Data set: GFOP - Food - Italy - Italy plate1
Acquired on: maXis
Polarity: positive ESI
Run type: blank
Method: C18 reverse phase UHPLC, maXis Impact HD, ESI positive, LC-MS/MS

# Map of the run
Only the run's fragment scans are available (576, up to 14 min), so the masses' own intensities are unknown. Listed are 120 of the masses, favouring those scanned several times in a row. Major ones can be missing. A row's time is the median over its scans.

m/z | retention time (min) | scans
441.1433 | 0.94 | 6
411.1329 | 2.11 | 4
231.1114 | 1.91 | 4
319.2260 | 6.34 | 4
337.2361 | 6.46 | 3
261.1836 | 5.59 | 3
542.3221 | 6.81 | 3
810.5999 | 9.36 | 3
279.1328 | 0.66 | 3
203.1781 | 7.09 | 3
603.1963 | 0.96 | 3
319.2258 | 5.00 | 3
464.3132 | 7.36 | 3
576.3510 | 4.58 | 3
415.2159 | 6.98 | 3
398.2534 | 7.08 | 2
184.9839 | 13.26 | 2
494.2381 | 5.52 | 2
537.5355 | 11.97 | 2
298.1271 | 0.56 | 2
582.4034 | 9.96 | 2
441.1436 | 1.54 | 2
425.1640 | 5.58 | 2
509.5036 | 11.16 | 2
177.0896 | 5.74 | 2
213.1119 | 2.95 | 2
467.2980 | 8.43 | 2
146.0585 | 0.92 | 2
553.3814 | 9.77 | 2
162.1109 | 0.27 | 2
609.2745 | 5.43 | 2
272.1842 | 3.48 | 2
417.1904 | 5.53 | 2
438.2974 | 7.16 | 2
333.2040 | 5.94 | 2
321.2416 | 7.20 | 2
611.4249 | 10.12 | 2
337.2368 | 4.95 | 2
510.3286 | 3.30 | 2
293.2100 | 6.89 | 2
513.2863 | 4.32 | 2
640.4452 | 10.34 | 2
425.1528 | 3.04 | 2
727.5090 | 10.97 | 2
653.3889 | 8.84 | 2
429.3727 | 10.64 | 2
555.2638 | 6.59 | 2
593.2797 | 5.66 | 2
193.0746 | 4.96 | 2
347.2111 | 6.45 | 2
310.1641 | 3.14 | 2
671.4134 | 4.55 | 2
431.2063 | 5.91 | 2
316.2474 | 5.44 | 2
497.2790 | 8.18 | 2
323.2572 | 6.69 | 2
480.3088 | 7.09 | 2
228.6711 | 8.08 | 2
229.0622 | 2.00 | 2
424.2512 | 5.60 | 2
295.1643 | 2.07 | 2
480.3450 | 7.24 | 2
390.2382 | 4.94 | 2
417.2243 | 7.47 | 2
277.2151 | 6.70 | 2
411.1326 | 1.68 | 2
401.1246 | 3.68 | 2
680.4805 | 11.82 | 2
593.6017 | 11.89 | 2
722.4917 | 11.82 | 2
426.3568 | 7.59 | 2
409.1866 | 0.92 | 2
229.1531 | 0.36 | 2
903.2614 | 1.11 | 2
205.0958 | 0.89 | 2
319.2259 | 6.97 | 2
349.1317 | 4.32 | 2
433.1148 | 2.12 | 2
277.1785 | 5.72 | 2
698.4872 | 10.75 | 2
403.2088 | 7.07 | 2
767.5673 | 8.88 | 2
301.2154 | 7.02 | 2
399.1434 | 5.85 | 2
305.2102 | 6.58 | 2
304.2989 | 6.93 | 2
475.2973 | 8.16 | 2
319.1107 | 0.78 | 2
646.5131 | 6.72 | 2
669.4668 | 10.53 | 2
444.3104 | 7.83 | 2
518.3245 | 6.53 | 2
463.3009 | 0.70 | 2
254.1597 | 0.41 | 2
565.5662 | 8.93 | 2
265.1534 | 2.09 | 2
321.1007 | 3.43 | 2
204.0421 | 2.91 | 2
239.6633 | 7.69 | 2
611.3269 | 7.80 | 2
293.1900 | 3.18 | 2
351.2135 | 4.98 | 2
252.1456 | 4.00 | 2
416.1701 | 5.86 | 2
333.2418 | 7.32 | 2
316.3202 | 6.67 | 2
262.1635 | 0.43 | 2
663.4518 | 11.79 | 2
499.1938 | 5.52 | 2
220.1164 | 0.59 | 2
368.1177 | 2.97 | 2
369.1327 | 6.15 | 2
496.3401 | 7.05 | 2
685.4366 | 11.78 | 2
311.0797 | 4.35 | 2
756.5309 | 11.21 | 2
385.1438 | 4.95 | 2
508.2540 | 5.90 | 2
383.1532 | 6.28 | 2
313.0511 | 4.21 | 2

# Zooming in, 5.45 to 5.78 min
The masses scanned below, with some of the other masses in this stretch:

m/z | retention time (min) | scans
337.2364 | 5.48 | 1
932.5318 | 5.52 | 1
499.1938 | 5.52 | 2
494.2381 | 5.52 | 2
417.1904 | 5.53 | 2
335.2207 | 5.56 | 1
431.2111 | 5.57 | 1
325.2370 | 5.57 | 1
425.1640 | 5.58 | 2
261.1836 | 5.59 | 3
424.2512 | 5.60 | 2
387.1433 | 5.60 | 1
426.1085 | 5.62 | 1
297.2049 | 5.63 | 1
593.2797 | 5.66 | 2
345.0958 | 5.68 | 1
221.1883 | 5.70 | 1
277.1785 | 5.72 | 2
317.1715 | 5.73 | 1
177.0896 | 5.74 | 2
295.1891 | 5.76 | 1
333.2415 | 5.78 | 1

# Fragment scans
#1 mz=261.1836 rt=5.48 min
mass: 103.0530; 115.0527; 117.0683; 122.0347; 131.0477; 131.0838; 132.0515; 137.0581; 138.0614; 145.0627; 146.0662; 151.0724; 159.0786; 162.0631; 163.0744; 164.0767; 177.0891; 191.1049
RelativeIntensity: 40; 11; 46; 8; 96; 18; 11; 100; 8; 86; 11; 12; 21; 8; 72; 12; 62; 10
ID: Ion formula C17H25O2+; adduct and structure open. Likely class: Phenols.
Annotated peaks: 191.1049 = C12H15O2+ (C5H10 lost); 177.0891 = C11H13O2+ (C6H12 lost); 163.0744 = C10H11O2+ (C7H14 lost); 159.0786 = C11H11O+ (C6H14O lost); 151.0724 = C9H11O2+ (C8H14 lost); 145.0627 = C10H9O+ (C7H16O lost); 137.0581 = C8H9O2+ (C9H16 lost); 131.0838 = C10H11+ (C7H14O2 lost); 131.0477 = C9H7O+ (C8H18O lost); 117.0683 = C9H9+ (C8H16O2 lost); 115.0527 = C9H7+ (C8H18O2 lost); 103.0530 = C8H7+ (C9H18O2 lost)

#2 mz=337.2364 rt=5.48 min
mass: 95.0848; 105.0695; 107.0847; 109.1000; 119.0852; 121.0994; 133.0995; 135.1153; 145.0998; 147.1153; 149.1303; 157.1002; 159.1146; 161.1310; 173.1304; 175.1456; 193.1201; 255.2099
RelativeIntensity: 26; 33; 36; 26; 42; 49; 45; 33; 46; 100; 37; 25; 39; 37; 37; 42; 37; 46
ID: Ion formula C20H33O4+; adduct and structure open.
Annotated peaks: 255.2099 = C19H27+; 193.1201 = C12H17O2+ (C8H16O2 lost); 175.1456 = C13H19+ (C7H14O4 lost); 173.1304 = C13H17+ (C7H16O4 lost); 161.1310 = C12H17+ (C8H16O4 lost); 159.1146 = C12H15+ (C8H18O4 lost); 157.1002 = C12H13+; 149.1303 = C11H17+ (C9H16O4 lost); 147.1153 = C11H15+ (C9H18O4 lost); 145.0998 = C11H13+ (C9H20O4 lost); 135.1153 = C10H15+; 133.0995 = C10H13+; 121.0994 = C9H13+; 119.0852 = C9H11+; 109.1000 = C8H13+; 107.0847 = C8H11+; 105.0695 = C8H9+; 95.0848 = C7H11+

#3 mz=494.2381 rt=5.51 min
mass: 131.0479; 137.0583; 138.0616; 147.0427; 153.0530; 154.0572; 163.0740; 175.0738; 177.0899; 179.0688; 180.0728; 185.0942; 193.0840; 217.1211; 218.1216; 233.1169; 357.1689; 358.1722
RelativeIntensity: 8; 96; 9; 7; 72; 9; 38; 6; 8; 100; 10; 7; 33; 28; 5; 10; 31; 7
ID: Ion formula C25H36NO9+; adduct and structure open. Likely class: Diarylheptanoids.
Annotated peaks: 233.1169 = C14H17O3+; 217.1211 = C14H17O2+; 193.0840 = C11H13O3+; 185.0942 = C13H13O+; 179.0688 = C10H11O3+; 177.0899 = C11H13O2+; 175.0738 = C11H11O2+; 163.0740 = C10H11O2+; 153.0530 = C8H9O3+; 147.0427 = C9H7O2+; 137.0583 = C8H9O2+; 131.0479 = C9H7O+

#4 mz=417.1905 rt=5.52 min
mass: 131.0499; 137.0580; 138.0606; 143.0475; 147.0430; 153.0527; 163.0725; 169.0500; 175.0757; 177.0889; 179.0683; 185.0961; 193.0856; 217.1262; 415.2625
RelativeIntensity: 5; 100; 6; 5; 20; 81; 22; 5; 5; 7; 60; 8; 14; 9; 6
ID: Ion formula C23H29O7+; adduct and structure open. Likely class: Diarylheptanoids.
Annotated peaks: 193.0856 = C11H13O3+; 185.0961 = C13H13O+; 179.0683 = C10H11O3+; 177.0889 = C11H13O2+; 175.0757 = C11H11O2+; 163.0725 = C10H11O2+; 153.0527 = C8H9O3+; 147.0430 = C9H7O2+; 143.0475 = C10H7O+; 137.0580 = C8H9O2+

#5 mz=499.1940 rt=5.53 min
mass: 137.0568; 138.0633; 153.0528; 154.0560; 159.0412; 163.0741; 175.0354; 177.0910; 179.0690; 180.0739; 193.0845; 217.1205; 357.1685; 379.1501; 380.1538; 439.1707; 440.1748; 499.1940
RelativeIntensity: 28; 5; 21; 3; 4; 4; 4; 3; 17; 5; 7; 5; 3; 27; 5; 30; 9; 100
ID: Tentatively COc1cc(CCC(CC(CCc2cc(O)c(O)c(OC)c2)OC(C)=O)OC(C)=O)ccc1O (C25H32O9, [M+Na]+). Likely class: Diarylheptanoids.
Annotated peaks: 357.1685 = C21H25O5+ (C4H7NaO4 lost); 217.1205 = C14H17O2+; 193.0845 = C11H13O3+; 179.0690 = C10H11O3+; 177.0910 = C11H13O2+; 163.0741 = C10H11O2+; 153.0528 = C8H9O3+
Ranked candidates for C25H32O9 [M+Na]+: COc1cc(CCC(CC(CCc2cc(O)c(O)c(OC)c2)OC(C)=O)OC(C)=O)ccc1O 56%; something else 44%

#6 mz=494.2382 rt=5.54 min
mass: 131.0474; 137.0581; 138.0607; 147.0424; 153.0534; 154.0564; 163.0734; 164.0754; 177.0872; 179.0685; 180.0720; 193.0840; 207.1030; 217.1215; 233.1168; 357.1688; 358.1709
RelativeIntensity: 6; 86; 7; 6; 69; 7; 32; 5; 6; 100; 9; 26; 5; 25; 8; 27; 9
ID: Comes out with scan 5, and the two masses fit one molecule, C25H32O9, as [M+Na]+ there and [M+NH4]+ here. The ion is then C25H36NO9+.
Annotated peaks: 233.1168 = C14H17O3+; 217.1215 = C14H17O2+; 193.0840 = C11H13O3+; 179.0685 = C10H11O3+; 163.0734 = C10H11O2+; 153.0534 = C8H9O3+; 147.0424 = C9H7O2+; 137.0581 = C8H9O2+; 131.0474 = C9H7O+

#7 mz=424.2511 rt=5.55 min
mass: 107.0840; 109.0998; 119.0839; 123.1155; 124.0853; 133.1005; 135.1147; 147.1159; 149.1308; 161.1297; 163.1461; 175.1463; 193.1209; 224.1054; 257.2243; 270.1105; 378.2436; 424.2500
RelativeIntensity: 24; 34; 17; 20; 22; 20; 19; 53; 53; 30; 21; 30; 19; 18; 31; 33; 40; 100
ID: Ion C23H38NO4S+, likely [M+H]+ of C23H37NO4S; structure open.
Annotated peaks: 424.2500 = precursor; 378.2436 = C22H36NO2S+ (CH2O2 lost); 270.1105 = C13H20NO3S+ (C10H18O lost); 257.2243 = C19H29+ (C4H9NO4S lost); 224.1054 = C15H14NO+; 193.1209 = C12H17O2+; 175.1463 = C13H19+; 163.1461 = C12H19+; 161.1297 = C12H17+; 149.1308 = C11H17+; 147.1159 = C11H15+; 135.1147 = C10H15+; 133.1005 = C10H13+; 123.1155 = C9H15+; 119.0839 = C9H11+; 109.0998 = C8H13+; 107.0840 = C8H11+

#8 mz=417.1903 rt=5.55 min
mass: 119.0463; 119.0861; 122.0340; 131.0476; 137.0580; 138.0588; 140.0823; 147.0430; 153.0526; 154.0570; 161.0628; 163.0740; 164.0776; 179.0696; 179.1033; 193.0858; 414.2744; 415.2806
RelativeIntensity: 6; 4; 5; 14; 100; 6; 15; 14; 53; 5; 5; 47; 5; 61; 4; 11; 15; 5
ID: Ion formula C23H29O7+; adduct and structure open. Likely class: Diarylheptanoids.
Annotated peaks: 193.0858 = C11H13O3+; 179.1033 = C11H15O2+; 179.0696 = C10H11O3+; 163.0740 = C10H11O2+; 153.0526 = C8H9O3+; 147.0430 = C9H7O2+; 137.0580 = C8H9O2+; 131.0476 = C9H7O+; 119.0861 = C9H11+; 119.0463 = C8H7O+

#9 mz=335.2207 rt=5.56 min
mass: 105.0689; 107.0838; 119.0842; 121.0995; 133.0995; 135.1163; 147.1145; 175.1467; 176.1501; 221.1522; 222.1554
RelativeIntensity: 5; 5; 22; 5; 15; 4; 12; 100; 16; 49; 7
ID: Ion C20H31O4+, likely [M+H]+ of C20H30O4; structure open.
Annotated peaks: 221.1522 = C14H21O2+ (C6H10O2 lost); 175.1467 = C13H19+ (C7H12O4 lost); 147.1145 = C11H15+ (C9H16O4 lost); 135.1163 = C10H15+; 133.0995 = C10H13+; 121.0995 = C9H13+; 119.0842 = C9H11+; 107.0838 = C8H11+; 105.0689 = C8H9+

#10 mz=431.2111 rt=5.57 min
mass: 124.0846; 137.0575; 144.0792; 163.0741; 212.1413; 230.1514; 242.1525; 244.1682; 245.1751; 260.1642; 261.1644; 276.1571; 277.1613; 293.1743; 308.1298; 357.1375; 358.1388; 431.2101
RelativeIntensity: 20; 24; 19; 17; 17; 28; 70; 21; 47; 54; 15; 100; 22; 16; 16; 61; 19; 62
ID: Ion C22H31N4O3S+, likely [M+H]+ of C22H30N4O3S; structure open.
Annotated peaks: 431.2101 = precursor; 357.1375 = C18H21N4O2S+ (C4H10O lost); 308.1298 = C16H22NO3S+ (C6H9N3 lost); 261.1644 = C17H25S+ (C5H6N4O3 lost); 230.1514 = C15H20NO+; 212.1413 = C15H18N+; 163.0741 = C10H11O2+; 144.0792 = C10H10N+; 137.0575 = C8H9O2+; 124.0846 = C6H10N3+

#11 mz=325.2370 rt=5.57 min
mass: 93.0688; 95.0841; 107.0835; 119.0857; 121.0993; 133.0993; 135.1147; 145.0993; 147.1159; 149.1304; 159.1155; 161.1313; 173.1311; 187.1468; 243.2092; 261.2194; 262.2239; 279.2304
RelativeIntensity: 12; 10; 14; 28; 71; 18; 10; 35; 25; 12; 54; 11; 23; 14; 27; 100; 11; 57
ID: Ion C19H33O4+, likely [M+H]+ of C19H32O4; structure open.
Annotated peaks: 279.2304 = C18H31O2+ (CH2O2 lost); 261.2194 = C18H29O+ (CH2O2 + H2O lost); 243.2092 = C18H27+; 173.1311 = C13H17+; 161.1313 = C12H17+ (C7H16O4 lost); 159.1155 = C12H15+; 149.1304 = C11H17+ (C8H16O4 lost); 147.1159 = C11H15+ (C8H18O4 lost); 145.0993 = C11H13+; 135.1147 = C10H15+ (C9H18O4 lost); 133.0993 = C10H13+ (C9H20O4 lost); 121.0993 = C9H13+; 119.0857 = C9H11+; 107.0835 = C8H11+; 95.0841 = C7H11+; 93.0688 = C7H9+

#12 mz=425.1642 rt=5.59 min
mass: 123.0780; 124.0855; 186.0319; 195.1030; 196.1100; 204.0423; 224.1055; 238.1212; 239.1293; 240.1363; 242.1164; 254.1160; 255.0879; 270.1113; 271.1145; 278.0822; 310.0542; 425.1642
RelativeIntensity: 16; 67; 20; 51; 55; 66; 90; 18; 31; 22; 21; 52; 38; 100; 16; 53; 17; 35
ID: Formula candidates: C18H25N4O8+ 0.09. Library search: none.

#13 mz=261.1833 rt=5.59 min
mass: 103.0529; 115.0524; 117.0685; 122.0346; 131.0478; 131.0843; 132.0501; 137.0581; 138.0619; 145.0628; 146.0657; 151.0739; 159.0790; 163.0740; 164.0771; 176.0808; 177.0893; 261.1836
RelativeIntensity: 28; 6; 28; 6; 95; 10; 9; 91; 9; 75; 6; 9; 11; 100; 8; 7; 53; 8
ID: Ion formula C17H25O2+; adduct and structure open. Likely class: Phenols.
Annotated peaks: 261.1836 = precursor; 177.0893 = C11H13O2+ (C6H12 lost); 163.0740 = C10H11O2+ (C7H14 lost); 159.0790 = C11H11O+ (C6H14O lost); 151.0739 = C9H11O2+ (C8H14 lost); 145.0628 = C10H9O+ (C7H16O lost); 137.0581 = C8H9O2+ (C9H16 lost); 131.0843 = C10H11+ (C7H14O2 lost); 131.0478 = C9H7O+ (C8H18O lost); 117.0685 = C9H9+ (C8H16O2 lost); 115.0524 = C9H7+ (C8H18O2 lost); 103.0529 = C8H7+ (C9H18O2 lost)

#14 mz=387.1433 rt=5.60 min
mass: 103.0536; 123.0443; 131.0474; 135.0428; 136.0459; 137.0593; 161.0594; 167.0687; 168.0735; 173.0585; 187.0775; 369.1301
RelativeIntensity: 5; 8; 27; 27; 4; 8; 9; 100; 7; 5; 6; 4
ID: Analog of 4-(1,3-benzodioxol-5-ylmethyl)-3-[(3,4-dimethoxyphenyl)methyl]oxolan-2-one (COc1ccc(CC2C(=O)OCC2Cc2ccc3c(c2)OCO3)cc1OC); mass difference +15.9949, +O. That gives C21H22O7 ([M+H]+). Probably an extra oxygen (hydroxylated or oxidized form); the site is not known. The formula is firmer than the structure.
Annotated peaks: 369.1301 = C21H21O6+ (H2O lost); 173.0585 = C11H9O2+; 167.0687 = C9H11O3+; 161.0594 = C10H9O2+; 135.0428 = C8H7O2+; 131.0474 = C9H7O+; 123.0443 = C7H7O2+; 103.0536 = C8H7+

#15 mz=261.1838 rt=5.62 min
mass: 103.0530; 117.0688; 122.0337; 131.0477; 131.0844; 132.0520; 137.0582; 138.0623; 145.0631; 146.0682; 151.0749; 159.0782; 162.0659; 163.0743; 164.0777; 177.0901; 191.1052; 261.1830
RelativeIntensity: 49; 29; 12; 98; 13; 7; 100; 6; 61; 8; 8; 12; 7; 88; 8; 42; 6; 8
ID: Ion formula C17H25O2+; adduct and structure open. Likely class: Phenols.
Annotated peaks: 261.1830 = precursor; 191.1052 = C12H15O2+ (C5H10 lost); 177.0901 = C11H13O2+ (C6H12 lost); 163.0743 = C10H11O2+ (C7H14 lost); 159.0782 = C11H11O+ (C6H14O lost); 151.0749 = C9H11O2+ (C8H14 lost); 145.0631 = C10H9O+ (C7H16O lost); 137.0582 = C8H9O2+ (C9H16 lost); 131.0844 = C10H11+ (C7H14O2 lost); 131.0477 = C9H7O+ (C8H18O lost); 117.0688 = C9H9+ (C8H16O2 lost); 103.0530 = C8H7+ (C9H18O2 lost)

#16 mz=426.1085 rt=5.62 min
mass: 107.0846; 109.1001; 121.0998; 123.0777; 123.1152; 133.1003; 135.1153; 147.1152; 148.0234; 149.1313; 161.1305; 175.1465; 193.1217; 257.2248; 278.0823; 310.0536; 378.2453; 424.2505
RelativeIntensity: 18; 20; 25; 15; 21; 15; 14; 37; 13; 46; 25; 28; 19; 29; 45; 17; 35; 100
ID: By mass alone: 133.1003 C10H13+. Formula: undetermined. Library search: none.

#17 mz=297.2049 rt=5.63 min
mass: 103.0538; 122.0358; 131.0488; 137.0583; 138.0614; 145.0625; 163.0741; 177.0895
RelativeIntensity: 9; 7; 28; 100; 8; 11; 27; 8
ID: [M+H]+ of C17H28O4; a weak lead is [6]-Gingerdiol, CCCCCC(O)CC(O)CCc1ccc(O)c(OC)c1 or something close to it. Likely class: Phenols.
Annotated peaks: 163.0741 = C10H11O2+; 145.0625 = C10H9O+; 137.0583 = C8H9O2+ (C9H20O2 lost); 131.0488 = C9H7O+; 103.0538 = C8H7+

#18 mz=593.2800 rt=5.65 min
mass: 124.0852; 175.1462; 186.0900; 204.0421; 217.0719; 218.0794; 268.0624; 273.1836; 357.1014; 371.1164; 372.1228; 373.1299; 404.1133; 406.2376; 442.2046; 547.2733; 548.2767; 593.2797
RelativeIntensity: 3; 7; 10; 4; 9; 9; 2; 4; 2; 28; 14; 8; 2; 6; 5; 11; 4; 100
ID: Precursor loses CH2O2 to 547.2733. Formula candidates: C33H41N2O8+ 0.10. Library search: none.

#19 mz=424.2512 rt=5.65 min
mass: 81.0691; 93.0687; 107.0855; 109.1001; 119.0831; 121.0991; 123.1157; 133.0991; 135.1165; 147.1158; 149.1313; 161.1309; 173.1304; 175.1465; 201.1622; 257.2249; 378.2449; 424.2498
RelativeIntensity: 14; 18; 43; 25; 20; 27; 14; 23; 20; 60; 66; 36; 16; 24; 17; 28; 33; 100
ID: Ion C23H38NO4S+, likely [M+H]+ of C23H37NO4S; structure open.
Annotated peaks: 424.2498 = precursor; 378.2449 = C22H36NO2S+ (CH2O2 lost); 201.1622 = C15H21+; 175.1465 = C13H19+; 173.1304 = C13H17+; 161.1309 = C12H17+; 149.1313 = C11H17+; 147.1158 = C11H15+; 135.1165 = C10H15+; 133.0991 = C10H13+; 123.1157 = C9H15+; 121.0991 = C9H13+; 119.0831 = C9H11+; 109.1001 = C8H13+; 107.0855 = C8H11+; 93.0687 = C7H9+; 81.0691 = C6H9+

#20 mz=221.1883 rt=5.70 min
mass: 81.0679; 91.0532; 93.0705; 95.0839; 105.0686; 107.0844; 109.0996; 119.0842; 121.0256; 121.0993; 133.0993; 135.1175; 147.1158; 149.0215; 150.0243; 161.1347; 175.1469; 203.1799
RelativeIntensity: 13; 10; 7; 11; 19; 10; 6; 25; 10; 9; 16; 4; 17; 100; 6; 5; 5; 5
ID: Ion C15H25O+, likely [M+H]+ of C15H24O; structure open.
Annotated peaks: 175.1469 = C13H19+ (C2H6O lost); 147.1158 = C11H15+ (C4H10O lost); 133.0993 = C10H13+ (C5H12O lost); 121.0993 = C9H13+ (C6H12O lost); 119.0842 = C9H11+ (C6H14O lost); 109.0996 = C8H13+ (C7H12O lost); 107.0844 = C8H11+ (C7H14O lost); 105.0686 = C8H9+ (C7H16O lost); 95.0839 = C7H11+ (C8H14O lost); 93.0705 = C7H9+ (C8H16O lost); 91.0532 = C7H7+ (C8H18O lost); 81.0679 = C6H9+ (C9H16O lost)

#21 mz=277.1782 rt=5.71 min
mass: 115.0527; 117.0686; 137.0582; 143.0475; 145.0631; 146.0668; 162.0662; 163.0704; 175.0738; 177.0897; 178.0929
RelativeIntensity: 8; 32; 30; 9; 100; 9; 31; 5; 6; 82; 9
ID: [M+H-H2O]+, C17H26O4, CCCCCC(O)CC(=O)CCc1ccc(O)c(OC)c1, 6-Gingerol [level 2]. Belongs to Phenols.
Annotated peaks: 177.0897 = C11H13O2+ (C6H12O lost); 175.0738 = C11H11O2+ (C6H14O lost); 145.0631 = C10H9O+ (C7H16O2 lost); 143.0475 = C10H7O+; 137.0582 = C8H9O2+ (C9H16O lost); 117.0686 = C9H9+ (C8H16O3 lost); 115.0527 = C9H7+ (C8H18O3 lost)

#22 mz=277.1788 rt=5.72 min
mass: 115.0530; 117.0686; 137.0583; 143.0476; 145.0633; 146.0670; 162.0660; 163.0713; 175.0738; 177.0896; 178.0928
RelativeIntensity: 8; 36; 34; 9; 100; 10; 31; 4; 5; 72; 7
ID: Level 2: 6-Gingerol | C17H26O4 | [M+H-H2O]+ | C(O)(CCCCC)CC(=O)CCc1ccc(O)c(OC)c1. Belongs to Benzenoids > Phenols.
Annotated peaks: 177.0896 = C11H13O2+ (C6H12O lost); 175.0738 = C11H11O2+ (C6H14O lost); 145.0633 = C10H9O+ (C7H16O2 lost); 143.0476 = C10H7O+; 137.0583 = C8H9O2+ (C9H16O lost); 117.0686 = C9H9+ (C8H16O3 lost); 115.0530 = C9H7+ (C8H18O3 lost)

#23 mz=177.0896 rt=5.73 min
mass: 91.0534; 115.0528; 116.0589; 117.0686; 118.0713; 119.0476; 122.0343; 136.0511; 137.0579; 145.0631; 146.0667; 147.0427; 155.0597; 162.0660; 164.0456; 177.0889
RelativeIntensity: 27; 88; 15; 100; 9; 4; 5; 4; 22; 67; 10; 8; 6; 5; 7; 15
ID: Ion formula C11H13O2+; adduct and structure open.
Annotated peaks: 177.0889 = precursor; 147.0427 = C9H7O2+ (C2H6 lost); 145.0631 = C10H9O+ (CH4O lost); 137.0579 = C8H9O2+ (C3H4 lost); 119.0476 = C8H7O+ (C3H6O lost); 117.0686 = C9H9+ (C2H4O2 lost); 115.0528 = C9H7+ (C2H6O2 lost); 91.0534 = C7H7+ (C4H6O2 lost)

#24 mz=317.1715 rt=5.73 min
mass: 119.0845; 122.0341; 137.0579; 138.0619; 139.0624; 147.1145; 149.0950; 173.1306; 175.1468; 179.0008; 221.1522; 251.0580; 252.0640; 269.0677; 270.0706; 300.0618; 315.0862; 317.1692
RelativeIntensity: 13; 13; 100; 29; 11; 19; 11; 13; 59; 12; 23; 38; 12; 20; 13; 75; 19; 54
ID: Ion C17H26NaO4+, likely [M+Na]+ of C17H26O4; structure open. Likely class: Phenols. Another ion of the same compound would help confirm this.
Annotated peaks: 317.1692 = precursor; 221.1522 = C14H21O2+ (C3H5NaO2 lost); 175.1468 = C13H19+ (C4H7NaO4 lost); 173.1306 = C13H17+ (C4H9NaO4 lost); 149.0950 = C10H13O+ (C7H13NaO3 lost); 137.0579 = C8H9O2+ (C9H17NaO2 lost); 119.0845 = C9H11+ (C8H15NaO4 lost)

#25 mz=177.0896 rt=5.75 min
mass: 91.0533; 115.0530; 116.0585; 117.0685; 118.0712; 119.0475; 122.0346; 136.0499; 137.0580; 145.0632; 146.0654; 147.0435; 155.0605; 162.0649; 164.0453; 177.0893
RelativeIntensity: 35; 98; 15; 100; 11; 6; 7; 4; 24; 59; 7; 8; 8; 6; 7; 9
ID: Ion formula C11H13O2+; adduct and structure open.
Annotated peaks: 177.0893 = precursor; 147.0435 = C9H7O2+ (C2H6 lost); 145.0632 = C10H9O+ (CH4O lost); 137.0580 = C8H9O2+ (C3H4 lost); 119.0475 = C8H7O+ (C3H6O lost); 117.0685 = C9H9+ (C2H4O2 lost); 115.0530 = C9H7+ (C2H6O2 lost); 91.0533 = C7H7+ (C4H6O2 lost)
Ranked candidates for C11H12O2 [M+H]+: 4-buta-1,3-dienyl-2-methoxyphenol, C=CC=Cc1ccc(O)c(OC)c1 11%; something else 89%

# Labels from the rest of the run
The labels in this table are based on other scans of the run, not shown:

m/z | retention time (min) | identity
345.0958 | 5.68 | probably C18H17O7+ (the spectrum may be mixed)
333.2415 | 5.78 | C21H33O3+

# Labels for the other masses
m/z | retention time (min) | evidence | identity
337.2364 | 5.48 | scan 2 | C20H33O4+
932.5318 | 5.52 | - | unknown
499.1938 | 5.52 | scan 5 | tentatively COc1cc(CCC(CC(CCc2cc(O)c(O)c(OC)c2)OC(C)=O)OC(C)=O)ccc1O, C25H32O9 [M+Na]+
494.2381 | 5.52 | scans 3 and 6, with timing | probably [M+NH4]+ of the molecule that gives 499.1938 (C25H32O9)
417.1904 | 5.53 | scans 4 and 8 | C23H29O7+
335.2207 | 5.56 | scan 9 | probably C20H30O4 [M+H]+
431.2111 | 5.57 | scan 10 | probably C22H30N4O3S [M+H]+
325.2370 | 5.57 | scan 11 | probably C19H32O4 [M+H]+
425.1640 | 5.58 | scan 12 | unknown
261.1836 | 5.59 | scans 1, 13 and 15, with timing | probably [M+H-2H2O]+ of the molecule that gives 297.2049 (tentatively [6]-Gingerdiol or an isomer)
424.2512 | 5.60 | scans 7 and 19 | probably C23H37NO4S [M+H]+
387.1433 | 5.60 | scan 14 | probably C21H22O7 [M+H]+
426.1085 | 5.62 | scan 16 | unknown
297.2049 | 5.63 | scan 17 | tentatively [6]-Gingerdiol or an isomer, C17H28O4 [M+H]+
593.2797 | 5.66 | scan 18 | unknown
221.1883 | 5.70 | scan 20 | probably C15H24O [M+H]+
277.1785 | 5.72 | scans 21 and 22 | putatively 6-Gingerol, C17H26O4 [M+H-H2O]+
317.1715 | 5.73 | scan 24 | probably C17H26O4 [M+Na]+
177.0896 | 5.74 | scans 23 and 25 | C11H13O2+
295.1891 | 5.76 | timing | probably [M+H]+ of the molecule that gives 277.1785 (putatively 6-Gingerol)

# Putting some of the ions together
- At 5.52 min, 2 masses probably come from one molecule, tentatively COc1cc(CCC(CC(CCc2cc(O)c(O)c(OC)c2)OC(C)=O)OC(C)=O)ccc1O (C25H32O9): 499.1938 [M+Na]+ and 494.2381 [M+NH4]+.
- At 5.63 min, 2 masses probably come from one molecule, tentatively [6]-Gingerdiol or an isomer (C17H28O4): 297.2049 [M+H]+ and 261.1836 [M+H-2H2O]+.
- At 5.72 min, 2 masses probably come from one molecule, putatively 6-Gingerol (C17H26O4): 277.1785 [M+H-H2O]+ and 295.1891 [M+H]+.